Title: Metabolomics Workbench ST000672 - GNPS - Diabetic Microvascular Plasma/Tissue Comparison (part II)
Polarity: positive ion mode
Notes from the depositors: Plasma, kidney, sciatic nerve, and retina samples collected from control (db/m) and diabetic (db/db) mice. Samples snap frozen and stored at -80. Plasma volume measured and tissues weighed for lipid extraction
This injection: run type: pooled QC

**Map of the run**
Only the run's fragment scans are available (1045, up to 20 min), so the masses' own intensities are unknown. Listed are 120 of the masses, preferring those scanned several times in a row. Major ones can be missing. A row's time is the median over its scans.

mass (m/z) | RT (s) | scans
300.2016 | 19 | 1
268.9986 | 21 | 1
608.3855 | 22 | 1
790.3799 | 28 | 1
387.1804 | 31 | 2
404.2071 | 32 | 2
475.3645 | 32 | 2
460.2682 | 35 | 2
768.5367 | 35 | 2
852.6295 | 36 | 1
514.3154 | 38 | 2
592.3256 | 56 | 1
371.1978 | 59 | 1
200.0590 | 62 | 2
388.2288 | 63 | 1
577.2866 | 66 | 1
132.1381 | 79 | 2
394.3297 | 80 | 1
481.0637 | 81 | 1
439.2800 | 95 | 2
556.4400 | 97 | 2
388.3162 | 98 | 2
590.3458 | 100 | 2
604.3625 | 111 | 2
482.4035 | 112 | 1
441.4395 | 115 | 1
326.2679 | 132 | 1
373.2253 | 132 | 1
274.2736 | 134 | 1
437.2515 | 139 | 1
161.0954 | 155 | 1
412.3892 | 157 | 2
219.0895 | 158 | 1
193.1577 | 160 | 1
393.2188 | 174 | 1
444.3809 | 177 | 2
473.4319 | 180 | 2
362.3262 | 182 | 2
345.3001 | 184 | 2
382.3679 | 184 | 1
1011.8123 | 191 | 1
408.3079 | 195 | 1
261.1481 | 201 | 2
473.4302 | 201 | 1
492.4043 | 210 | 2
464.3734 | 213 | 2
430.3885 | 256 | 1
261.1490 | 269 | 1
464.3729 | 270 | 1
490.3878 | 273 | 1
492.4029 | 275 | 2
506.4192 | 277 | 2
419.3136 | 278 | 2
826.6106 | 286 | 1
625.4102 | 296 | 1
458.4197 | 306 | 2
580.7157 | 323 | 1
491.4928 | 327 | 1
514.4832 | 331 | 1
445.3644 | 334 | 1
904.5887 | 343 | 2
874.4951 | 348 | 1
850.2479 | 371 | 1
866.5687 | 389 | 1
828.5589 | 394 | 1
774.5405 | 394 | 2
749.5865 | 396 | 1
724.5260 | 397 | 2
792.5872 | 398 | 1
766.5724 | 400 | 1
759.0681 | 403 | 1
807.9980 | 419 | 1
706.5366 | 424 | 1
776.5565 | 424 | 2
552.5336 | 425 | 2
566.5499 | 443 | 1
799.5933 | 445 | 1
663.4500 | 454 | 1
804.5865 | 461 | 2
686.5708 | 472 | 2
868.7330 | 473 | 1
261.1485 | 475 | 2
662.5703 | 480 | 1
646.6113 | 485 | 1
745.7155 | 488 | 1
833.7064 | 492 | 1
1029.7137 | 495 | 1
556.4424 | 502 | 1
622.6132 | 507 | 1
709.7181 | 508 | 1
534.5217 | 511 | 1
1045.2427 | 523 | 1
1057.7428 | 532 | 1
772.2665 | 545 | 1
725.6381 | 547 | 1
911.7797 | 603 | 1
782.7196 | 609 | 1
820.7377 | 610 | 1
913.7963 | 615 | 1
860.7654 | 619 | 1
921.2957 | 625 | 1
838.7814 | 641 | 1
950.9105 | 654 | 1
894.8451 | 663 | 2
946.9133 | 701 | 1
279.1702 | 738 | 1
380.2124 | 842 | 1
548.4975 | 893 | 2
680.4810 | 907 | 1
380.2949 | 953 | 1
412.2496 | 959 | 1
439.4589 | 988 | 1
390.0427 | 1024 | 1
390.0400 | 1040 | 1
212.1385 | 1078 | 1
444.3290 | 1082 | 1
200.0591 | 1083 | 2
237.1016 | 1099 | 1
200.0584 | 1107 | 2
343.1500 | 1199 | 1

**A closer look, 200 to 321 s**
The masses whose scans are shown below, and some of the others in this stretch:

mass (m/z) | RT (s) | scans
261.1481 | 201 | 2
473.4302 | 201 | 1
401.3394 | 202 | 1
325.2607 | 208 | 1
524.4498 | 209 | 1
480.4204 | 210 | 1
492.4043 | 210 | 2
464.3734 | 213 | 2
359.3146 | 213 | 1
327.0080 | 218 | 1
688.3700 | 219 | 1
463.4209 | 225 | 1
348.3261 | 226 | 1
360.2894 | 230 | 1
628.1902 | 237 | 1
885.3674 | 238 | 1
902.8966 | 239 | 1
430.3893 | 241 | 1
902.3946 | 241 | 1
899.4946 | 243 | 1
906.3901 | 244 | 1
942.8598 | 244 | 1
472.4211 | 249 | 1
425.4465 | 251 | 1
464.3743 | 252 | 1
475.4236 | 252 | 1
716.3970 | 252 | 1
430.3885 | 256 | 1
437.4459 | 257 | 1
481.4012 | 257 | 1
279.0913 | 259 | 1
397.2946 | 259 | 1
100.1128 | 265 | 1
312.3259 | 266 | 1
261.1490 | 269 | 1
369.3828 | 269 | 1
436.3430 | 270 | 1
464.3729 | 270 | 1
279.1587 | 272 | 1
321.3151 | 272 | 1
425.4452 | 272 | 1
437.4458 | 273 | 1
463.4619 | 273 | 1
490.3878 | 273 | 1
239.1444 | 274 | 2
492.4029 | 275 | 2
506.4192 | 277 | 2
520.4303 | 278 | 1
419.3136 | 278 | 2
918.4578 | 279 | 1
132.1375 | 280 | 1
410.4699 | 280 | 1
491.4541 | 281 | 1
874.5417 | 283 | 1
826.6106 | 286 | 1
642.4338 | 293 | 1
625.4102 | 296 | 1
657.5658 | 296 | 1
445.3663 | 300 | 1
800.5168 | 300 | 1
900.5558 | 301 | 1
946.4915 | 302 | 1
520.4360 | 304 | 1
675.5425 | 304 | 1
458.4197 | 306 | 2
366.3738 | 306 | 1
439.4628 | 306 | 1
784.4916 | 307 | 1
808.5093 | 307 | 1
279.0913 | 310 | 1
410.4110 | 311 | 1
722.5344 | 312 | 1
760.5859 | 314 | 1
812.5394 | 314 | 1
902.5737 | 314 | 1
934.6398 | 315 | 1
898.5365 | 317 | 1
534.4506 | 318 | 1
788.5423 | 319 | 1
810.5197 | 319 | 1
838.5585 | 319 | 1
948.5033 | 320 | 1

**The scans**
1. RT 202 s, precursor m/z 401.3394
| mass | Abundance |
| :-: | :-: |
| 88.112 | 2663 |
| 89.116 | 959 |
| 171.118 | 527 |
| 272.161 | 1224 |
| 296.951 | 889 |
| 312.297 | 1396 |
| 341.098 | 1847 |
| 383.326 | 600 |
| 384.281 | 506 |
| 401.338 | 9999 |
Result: Tentative composition C27H45O2+.

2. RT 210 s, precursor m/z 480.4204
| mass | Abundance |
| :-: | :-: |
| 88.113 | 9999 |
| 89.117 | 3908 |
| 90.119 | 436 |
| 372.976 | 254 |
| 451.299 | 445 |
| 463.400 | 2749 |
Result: Ion formula C26H58NO6+; adduct and structure open. Likely class: Organooxygen compounds.
Peak formulas, by exact mass: m/z 463.400 C26H55O6+ loss of NH3

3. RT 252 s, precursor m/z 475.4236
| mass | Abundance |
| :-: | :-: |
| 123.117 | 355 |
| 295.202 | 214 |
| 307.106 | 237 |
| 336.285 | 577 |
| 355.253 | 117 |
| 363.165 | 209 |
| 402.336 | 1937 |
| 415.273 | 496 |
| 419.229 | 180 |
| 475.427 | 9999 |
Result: C30H55N2O2+; most likely C30H54N2O2 as [M+H]+. No structure assigned.
Candidates, with the chance of each: CCN(CC)CCNC(=O)CCC(C)C1CCC2C3CCC4CC(O)CCC4(C)C3CCC12C as [M+H]+ (in silico): 0.14 | CC[N+](C)(C)CCNC(=O)CCC(C)C1CCC2C3CCC4CC(O)CCC4(C)C3CCC12C as [M]+: 0.05 | CCN(CC)CCNC(=O)CCC(C)C1CCC2C3C(O)CC4CCCCC4(C)C3CCC12C as [M+H]+ (in silico): 0.04 | none of these: 0.77
Peak formulas, by exact mass: m/z 475.427 precursor | m/z 402.336 C26H44NO2+ loss of C4H11N | m/z 123.117 C9H15+

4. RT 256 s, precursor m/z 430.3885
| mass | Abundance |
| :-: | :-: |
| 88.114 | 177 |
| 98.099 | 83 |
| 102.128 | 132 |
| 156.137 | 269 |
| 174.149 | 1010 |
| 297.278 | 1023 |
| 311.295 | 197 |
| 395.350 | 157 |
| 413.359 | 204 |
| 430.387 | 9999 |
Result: C25H52NO4+; most likely C25H51NO4 as [M+H]+. No structure assigned. Likely class: Fatty Acyls.
Candidates for C25H51NO4 [M+H]+, with the chance of each: CCCCCCCCCCCCCCCC(=O)OC(C)CN(CC(C)O)CC(C)O (in silico): 0.17 | none of these: 0.83
Peak formulas, by exact mass: m/z 430.387 precursor | m/z 395.350 C25H47O3+ loss of H2O + NH3 | m/z 311.295 C20H39O2+ | m/z 297.278 C19H37O2+ | m/z 174.149 C9H20NO2+ | m/z 102.128 C6H16N+

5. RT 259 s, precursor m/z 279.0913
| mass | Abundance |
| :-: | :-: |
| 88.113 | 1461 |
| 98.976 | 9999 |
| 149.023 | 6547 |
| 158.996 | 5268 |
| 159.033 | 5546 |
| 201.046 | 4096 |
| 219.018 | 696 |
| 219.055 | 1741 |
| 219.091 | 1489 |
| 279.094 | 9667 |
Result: Reads as metal adduct ion.

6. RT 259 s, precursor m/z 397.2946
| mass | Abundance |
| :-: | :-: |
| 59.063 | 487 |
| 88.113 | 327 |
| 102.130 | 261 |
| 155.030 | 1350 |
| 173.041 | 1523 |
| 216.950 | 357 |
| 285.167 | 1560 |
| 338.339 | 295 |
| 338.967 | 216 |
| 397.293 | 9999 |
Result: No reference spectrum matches. No confident formula. Low-mass fragments fit 88.113 C5H14N+.

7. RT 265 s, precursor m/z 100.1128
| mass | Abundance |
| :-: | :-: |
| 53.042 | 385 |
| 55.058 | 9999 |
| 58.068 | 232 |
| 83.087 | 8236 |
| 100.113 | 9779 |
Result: Ion formula C6H14N+; adduct and structure open.

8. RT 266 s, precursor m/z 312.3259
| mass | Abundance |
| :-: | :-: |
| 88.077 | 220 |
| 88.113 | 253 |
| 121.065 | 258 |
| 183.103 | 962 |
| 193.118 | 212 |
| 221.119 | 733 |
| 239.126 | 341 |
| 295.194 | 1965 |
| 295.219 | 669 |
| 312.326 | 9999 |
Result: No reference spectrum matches. No confident formula. Low-mass fragments fit 88.113 C5H14N+, 88.077 C4H10NO+.

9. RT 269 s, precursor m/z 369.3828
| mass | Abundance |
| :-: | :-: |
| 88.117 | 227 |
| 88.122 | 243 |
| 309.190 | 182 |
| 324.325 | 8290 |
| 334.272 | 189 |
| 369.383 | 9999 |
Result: C23H49N2O+; most likely C23H48N2O as [M+H]+. No structure assigned.
Candidates for C23H48N2O [M+H]+, with the chance of each: Stearamidopropyl dimethylamine, CCCCCCCCCCCCCCCCCC(=O)NCCCN(C)C: 0.46 | N-[3-(dimethylamino)propyl]-16-methylheptadecanamide, CC(C)CCCCCCCCCCCCCCC(=O)NCCCN(C)C: 0.28 | N-[1-(dimethylamino)propan-2-yl]octadecanamide, CCCCCCCCCCCCCCCCCC(=O)NC(C)CN(C)C: 0.08 | none of these: 0.18
Peak formulas, by exact mass: m/z 369.383 precursor | m/z 324.325 C21H42NO+ loss of C2H7N

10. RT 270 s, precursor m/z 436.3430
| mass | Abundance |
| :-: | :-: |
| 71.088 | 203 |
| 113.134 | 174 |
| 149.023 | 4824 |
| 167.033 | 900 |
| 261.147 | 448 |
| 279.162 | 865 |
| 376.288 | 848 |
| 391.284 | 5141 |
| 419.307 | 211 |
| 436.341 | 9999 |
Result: C26H46NO4+; most likely C26H42O4 as [M+NH4]+. No structure assigned. Likely class: Benzene and substituted derivatives. This scan alone may not settle the call.
Peak formulas, by exact mass: m/z 436.341 precursor | m/z 391.284 C24H39O4+ loss of C2H7N | m/z 167.033 C8H7O4+ | m/z 149.023 C8H5O3+

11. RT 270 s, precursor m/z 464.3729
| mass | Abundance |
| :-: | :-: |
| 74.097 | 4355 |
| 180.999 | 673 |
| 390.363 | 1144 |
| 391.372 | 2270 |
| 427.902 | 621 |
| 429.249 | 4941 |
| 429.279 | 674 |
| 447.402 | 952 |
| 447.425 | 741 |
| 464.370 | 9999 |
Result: Tentative composition C28H50NO4+. This scan alone may not settle the call.

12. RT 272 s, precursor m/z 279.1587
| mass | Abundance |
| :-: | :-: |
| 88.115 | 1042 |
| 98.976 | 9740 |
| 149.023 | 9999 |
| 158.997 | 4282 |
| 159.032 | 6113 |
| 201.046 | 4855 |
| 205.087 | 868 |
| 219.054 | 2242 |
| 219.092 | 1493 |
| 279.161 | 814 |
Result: Probably not a sample metabolite as such: calcium adduct ion, CaC10H27N2O4+.

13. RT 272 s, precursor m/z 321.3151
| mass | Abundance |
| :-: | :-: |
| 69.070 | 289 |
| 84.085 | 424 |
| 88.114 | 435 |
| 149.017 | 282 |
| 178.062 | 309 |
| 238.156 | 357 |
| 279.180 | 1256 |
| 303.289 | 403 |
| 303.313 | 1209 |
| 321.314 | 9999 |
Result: Tentative composition C22H41O+. This scan alone may not settle the call.

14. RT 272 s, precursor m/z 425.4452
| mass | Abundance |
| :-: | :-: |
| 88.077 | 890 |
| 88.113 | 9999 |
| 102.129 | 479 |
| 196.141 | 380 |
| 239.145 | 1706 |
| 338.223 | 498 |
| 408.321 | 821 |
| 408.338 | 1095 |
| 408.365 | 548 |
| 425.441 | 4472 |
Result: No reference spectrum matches. Tentative formulas, best first: C27H57N2O+ 0.20. Low-mass fragments fit 88.113 C5H14N+.

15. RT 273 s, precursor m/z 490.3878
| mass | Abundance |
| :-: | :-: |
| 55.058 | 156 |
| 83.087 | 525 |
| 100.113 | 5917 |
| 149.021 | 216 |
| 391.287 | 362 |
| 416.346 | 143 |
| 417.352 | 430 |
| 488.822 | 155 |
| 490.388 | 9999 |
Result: C30H52NO4+; most likely C30H51NO4 as [M+H]+. No structure assigned.
Peak formulas, by exact mass: m/z 490.388 precursor | m/z 100.113 C6H14N+ | m/z 83.087 C6H11+

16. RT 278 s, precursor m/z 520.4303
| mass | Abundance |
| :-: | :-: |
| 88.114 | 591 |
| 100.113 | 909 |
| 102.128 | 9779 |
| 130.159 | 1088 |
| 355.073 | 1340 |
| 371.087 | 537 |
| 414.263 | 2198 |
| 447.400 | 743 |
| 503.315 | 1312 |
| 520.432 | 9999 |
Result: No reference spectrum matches. No confident formula. Low-mass fragments fit 130.159 C8H20N+, 102.128 C6H16N+, 100.113 C6H14N+.

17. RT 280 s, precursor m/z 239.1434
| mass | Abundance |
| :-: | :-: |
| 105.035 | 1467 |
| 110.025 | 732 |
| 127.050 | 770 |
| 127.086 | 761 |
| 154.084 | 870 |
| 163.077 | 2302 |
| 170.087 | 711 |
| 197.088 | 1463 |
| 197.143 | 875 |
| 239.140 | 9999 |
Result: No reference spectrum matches. No confident formula.

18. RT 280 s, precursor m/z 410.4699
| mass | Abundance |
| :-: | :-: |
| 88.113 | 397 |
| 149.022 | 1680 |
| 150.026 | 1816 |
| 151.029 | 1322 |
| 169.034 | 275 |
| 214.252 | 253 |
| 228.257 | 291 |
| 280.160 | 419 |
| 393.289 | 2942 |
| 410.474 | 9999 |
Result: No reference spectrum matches. No confident formula. Low-mass fragments fit 88.113 C5H14N+.

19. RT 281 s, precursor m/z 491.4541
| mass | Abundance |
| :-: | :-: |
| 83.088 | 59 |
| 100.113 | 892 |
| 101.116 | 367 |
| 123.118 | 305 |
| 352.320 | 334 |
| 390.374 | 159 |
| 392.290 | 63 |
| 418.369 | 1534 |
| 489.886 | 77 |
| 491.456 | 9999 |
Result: [M+H]+ of C31H58N2O2; a weak lead is CCCCCCCCCCCCCCCCCCC1CC(=O)N(C2CC(C)(C)NC(C)(C)C2)C1=O or something close to it.
Peak formulas, by exact mass: m/z 491.456 precursor | m/z 418.369 C27H48NO2+ loss of C4H11N | m/z 390.374 C26H48NO+ | m/z 352.320 C22H42NO2+ | m/z 123.118 C9H15+ | m/z 100.113 C6H14N+

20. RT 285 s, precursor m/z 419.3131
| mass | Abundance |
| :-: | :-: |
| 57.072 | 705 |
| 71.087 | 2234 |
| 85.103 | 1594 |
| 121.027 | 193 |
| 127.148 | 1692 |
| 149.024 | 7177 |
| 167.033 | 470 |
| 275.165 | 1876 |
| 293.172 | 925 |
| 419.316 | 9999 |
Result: Ion formula C26H43O4+; adduct and structure open. Likely class: Benzene and substituted derivatives.
Peak formulas, by exact mass: m/z 419.316 precursor | m/z 275.165 C17H23O3+ | m/z 149.024 C8H5O3+ | m/z 127.148 C9H19+ | m/z 71.087 C5H11+

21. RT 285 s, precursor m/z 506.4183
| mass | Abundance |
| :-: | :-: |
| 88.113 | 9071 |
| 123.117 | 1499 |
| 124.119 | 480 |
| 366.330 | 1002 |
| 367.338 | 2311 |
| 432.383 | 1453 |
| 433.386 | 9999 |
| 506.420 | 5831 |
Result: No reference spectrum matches. No confident formula. Low-mass fragments fit 123.117 C9H15+, 88.113 C5H14N+.

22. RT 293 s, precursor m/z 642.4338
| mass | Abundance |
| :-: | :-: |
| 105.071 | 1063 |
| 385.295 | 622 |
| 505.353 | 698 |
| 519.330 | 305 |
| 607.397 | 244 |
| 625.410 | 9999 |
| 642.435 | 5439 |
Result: Tentative composition C38H60NO7+.
Candidates for C38H56O7 [M+NH4]+, with the chance of each: CCCCCCCCCCCCCCCC(=O)OCC(O)C1OC(c2ccc(C)cc2)OC2COC(c3ccc(C)cc3)OC21 (in silico): 0.10 | none of these: 0.90
Peak formulas, by exact mass: m/z 642.435 precursor | m/z 625.410 C38H57O7+ loss of NH3 | m/z 505.353 C30H49O6+ | m/z 385.295 C22H41O5+ | m/z 105.071 C8H9+

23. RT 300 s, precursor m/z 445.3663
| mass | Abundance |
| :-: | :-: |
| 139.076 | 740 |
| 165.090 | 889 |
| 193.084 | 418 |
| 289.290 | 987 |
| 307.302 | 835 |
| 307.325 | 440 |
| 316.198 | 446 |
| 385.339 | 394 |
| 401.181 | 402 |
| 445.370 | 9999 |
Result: Tentative composition C29H49O3+.

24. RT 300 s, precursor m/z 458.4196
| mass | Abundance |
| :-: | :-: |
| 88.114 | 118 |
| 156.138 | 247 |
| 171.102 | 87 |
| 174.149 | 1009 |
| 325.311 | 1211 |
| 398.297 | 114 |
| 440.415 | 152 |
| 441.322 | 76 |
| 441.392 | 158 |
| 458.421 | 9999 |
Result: Ion formula C27H56NO4+; adduct and structure open. Likely class: Fatty Acyls.
Peak formulas, by exact mass: m/z 458.421 precursor | m/z 441.392 C27H53O4+ loss of NH3 | m/z 325.311 C21H41O2+ | m/z 174.149 C9H20NO2+ | m/z 171.102 C9H15O3+ | m/z 156.138 C9H18NO+

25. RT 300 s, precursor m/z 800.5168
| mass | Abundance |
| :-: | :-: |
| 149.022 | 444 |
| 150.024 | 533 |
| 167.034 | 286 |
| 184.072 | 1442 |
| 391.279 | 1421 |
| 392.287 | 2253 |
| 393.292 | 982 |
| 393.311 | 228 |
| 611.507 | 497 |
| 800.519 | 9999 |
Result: [M+H]+ of PC 38:9, C46H74NO8P (rule-based lipid annotation).
Peak formulas, by exact mass: m/z 800.519 precursor | m/z 393.311 C21H46O4P+ | m/z 184.072 C5H15NO4P+ | m/z 167.034 C8H7O4+

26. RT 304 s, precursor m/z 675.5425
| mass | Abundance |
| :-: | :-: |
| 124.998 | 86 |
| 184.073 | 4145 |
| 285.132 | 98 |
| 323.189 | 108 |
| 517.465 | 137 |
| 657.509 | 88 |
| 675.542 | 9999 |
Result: Lipid: SM 32:1;O2 (C37H75N2O6P, [M+H]+).
Peak formulas, by exact mass: m/z 675.542 precursor | m/z 184.073 C5H15NO4P+

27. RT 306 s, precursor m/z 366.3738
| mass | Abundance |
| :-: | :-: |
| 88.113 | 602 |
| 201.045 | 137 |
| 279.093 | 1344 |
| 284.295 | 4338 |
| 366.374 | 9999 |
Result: [M+H]+ of C24H47NO; a weak lead is N-cyclohexyloctadecanamide, CCCCCCCCCCCCCCCCCC(=O)NC1CCCCC1 or something close to it.
Peak formulas, by exact mass: m/z 366.374 precursor | m/z 284.295 C18H38NO+ loss of C6H10 | m/z 88.113 C5H14N+

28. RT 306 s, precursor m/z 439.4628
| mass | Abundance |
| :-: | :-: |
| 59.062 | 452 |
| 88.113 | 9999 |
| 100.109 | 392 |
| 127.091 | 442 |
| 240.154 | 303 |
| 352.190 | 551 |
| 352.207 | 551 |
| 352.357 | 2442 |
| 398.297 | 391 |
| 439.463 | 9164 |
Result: Tentative composition C28H59N2O+. This scan alone may not settle the call.
Peak formulas, by exact mass: m/z 439.463 precursor | m/z 352.357 C23H46NO+ loss of C5H13N | m/z 88.113 C5H14N+

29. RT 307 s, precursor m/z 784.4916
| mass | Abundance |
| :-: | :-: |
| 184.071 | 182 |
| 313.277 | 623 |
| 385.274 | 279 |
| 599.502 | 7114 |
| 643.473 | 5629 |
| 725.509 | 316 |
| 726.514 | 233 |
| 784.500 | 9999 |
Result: Level 3: PE 40:10 | C45H70NO8P | [M+H]+.
Peak formulas, by exact mass: m/z 784.500 precursor | m/z 643.473 C43H63O4+ | m/z 599.502 C39H67O4+

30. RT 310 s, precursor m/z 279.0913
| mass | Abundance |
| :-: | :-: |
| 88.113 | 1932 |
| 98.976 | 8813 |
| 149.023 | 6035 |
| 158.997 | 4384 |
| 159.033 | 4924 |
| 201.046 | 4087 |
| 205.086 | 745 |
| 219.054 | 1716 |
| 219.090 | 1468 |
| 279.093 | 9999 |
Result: Reads as metal adduct ion.

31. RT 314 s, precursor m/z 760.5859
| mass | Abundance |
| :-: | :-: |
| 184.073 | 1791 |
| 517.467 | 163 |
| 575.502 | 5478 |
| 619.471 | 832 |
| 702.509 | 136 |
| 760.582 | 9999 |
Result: Lipid PC 34:1 (C42H82NO8P, [M+H]+); chains and positions are not fixed.
Peak formulas, by exact mass: m/z 760.582 precursor | m/z 619.471 C34H68O7P+ | m/z 575.502 C37H67O4+ | m/z 184.073 C5H15NO4P+

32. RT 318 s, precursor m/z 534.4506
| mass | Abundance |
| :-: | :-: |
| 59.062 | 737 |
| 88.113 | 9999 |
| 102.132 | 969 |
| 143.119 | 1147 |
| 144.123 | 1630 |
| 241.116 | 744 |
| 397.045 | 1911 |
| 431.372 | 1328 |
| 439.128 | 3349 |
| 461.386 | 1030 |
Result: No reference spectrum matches. No confident formula. Low-mass fragments fit 144.123 C5H14N5+, 88.113 C5H14N+, 59.062 C2H7N2+.

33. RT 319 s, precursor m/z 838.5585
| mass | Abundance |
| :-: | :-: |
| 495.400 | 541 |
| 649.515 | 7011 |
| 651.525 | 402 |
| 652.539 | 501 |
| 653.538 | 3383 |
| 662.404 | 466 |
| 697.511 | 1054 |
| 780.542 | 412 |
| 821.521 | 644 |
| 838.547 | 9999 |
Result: Ion formula C46H81NO10P+; adduct and structure open. Likely class: Glycerophospholipids.
Peak formulas, by exact mass: m/z 662.404 C33H61NO10P+

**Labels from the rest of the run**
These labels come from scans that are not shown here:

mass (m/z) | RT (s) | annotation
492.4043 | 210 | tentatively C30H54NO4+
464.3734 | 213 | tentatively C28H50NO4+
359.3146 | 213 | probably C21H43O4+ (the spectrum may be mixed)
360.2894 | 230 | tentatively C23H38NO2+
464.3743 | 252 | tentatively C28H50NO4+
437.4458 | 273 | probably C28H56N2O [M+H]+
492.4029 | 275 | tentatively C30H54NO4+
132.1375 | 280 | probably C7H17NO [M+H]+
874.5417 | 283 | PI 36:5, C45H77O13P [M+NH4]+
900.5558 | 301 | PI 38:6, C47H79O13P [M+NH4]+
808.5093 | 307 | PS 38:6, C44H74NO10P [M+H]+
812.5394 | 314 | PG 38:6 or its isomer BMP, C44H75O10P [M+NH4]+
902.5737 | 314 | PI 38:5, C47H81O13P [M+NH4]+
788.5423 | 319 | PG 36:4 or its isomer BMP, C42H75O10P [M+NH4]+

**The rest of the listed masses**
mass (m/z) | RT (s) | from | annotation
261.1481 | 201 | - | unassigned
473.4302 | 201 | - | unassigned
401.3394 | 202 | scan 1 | tentatively C27H45O2+
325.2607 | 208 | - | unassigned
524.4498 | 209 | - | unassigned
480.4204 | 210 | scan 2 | C26H58NO6+
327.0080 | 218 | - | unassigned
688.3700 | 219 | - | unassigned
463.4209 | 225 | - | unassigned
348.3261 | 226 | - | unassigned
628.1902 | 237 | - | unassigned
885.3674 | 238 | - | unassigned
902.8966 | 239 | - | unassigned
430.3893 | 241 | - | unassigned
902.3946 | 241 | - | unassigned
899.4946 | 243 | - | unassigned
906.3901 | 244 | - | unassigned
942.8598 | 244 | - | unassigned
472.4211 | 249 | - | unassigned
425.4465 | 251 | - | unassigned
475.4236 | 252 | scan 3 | probably C30H54N2O2 [M+H]+
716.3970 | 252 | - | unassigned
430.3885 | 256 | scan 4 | probably C25H51NO4 [M+H]+
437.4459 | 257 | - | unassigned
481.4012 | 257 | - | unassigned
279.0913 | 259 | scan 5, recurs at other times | probably a metal adduct ion (perhaps background, or a peak's tail)
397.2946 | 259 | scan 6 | unassigned
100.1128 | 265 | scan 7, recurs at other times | probably C6H14N+ (perhaps background, or a peak's tail)
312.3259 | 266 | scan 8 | unassigned
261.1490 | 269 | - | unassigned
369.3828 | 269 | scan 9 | probably C23H48N2O [M+H]+
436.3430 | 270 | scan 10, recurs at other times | probably C26H42O4 [M+NH4]+ (perhaps background, or a peak's tail)
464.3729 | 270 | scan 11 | tentatively C28H50NO4+
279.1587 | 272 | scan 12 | probably a calcium adduct ion
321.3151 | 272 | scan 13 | tentatively C22H41O+
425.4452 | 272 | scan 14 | unassigned
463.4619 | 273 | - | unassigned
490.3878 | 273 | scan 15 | probably C30H51NO4 [M+H]+
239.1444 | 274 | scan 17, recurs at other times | unassigned (perhaps background, or a peak's tail)
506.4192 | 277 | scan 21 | unassigned
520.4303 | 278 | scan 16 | unassigned
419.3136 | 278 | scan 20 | C26H43O4+
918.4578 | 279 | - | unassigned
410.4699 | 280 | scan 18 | unassigned
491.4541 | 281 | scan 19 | tentatively CCCCCCCCCCCCCCCCCCC1CC(=O)N(C2CC(C)(C)NC(C)(C)C2)C1=O or an isomer, C31H58N2O2 [M+H]+, usually a lab contaminant
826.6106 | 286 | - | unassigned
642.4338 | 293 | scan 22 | tentatively C38H60NO7+
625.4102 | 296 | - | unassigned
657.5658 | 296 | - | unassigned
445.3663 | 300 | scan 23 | tentatively C29H49O3+
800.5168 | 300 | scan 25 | PC 38:9, C46H74NO8P [M+H]+
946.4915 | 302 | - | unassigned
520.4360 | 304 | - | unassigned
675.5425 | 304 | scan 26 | SM 32:1;O2, C37H75N2O6P [M+H]+
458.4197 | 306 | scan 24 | C27H56NO4+
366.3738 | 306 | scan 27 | tentatively N-cyclohexyloctadecanamide or an isomer, C24H47NO [M+H]+, usually a lab contaminant
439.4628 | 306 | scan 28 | tentatively C28H59N2O+
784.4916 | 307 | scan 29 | PE 40:10, C45H70NO8P [M+H]+
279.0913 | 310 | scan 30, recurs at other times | probably a metal adduct ion (perhaps background, or a peak's tail)
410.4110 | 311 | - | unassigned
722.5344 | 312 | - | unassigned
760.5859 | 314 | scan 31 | PC 34:1, C42H82NO8P [M+H]+
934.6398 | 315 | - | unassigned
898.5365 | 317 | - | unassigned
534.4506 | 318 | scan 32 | unassigned
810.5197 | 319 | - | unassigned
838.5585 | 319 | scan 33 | C46H81NO10P+
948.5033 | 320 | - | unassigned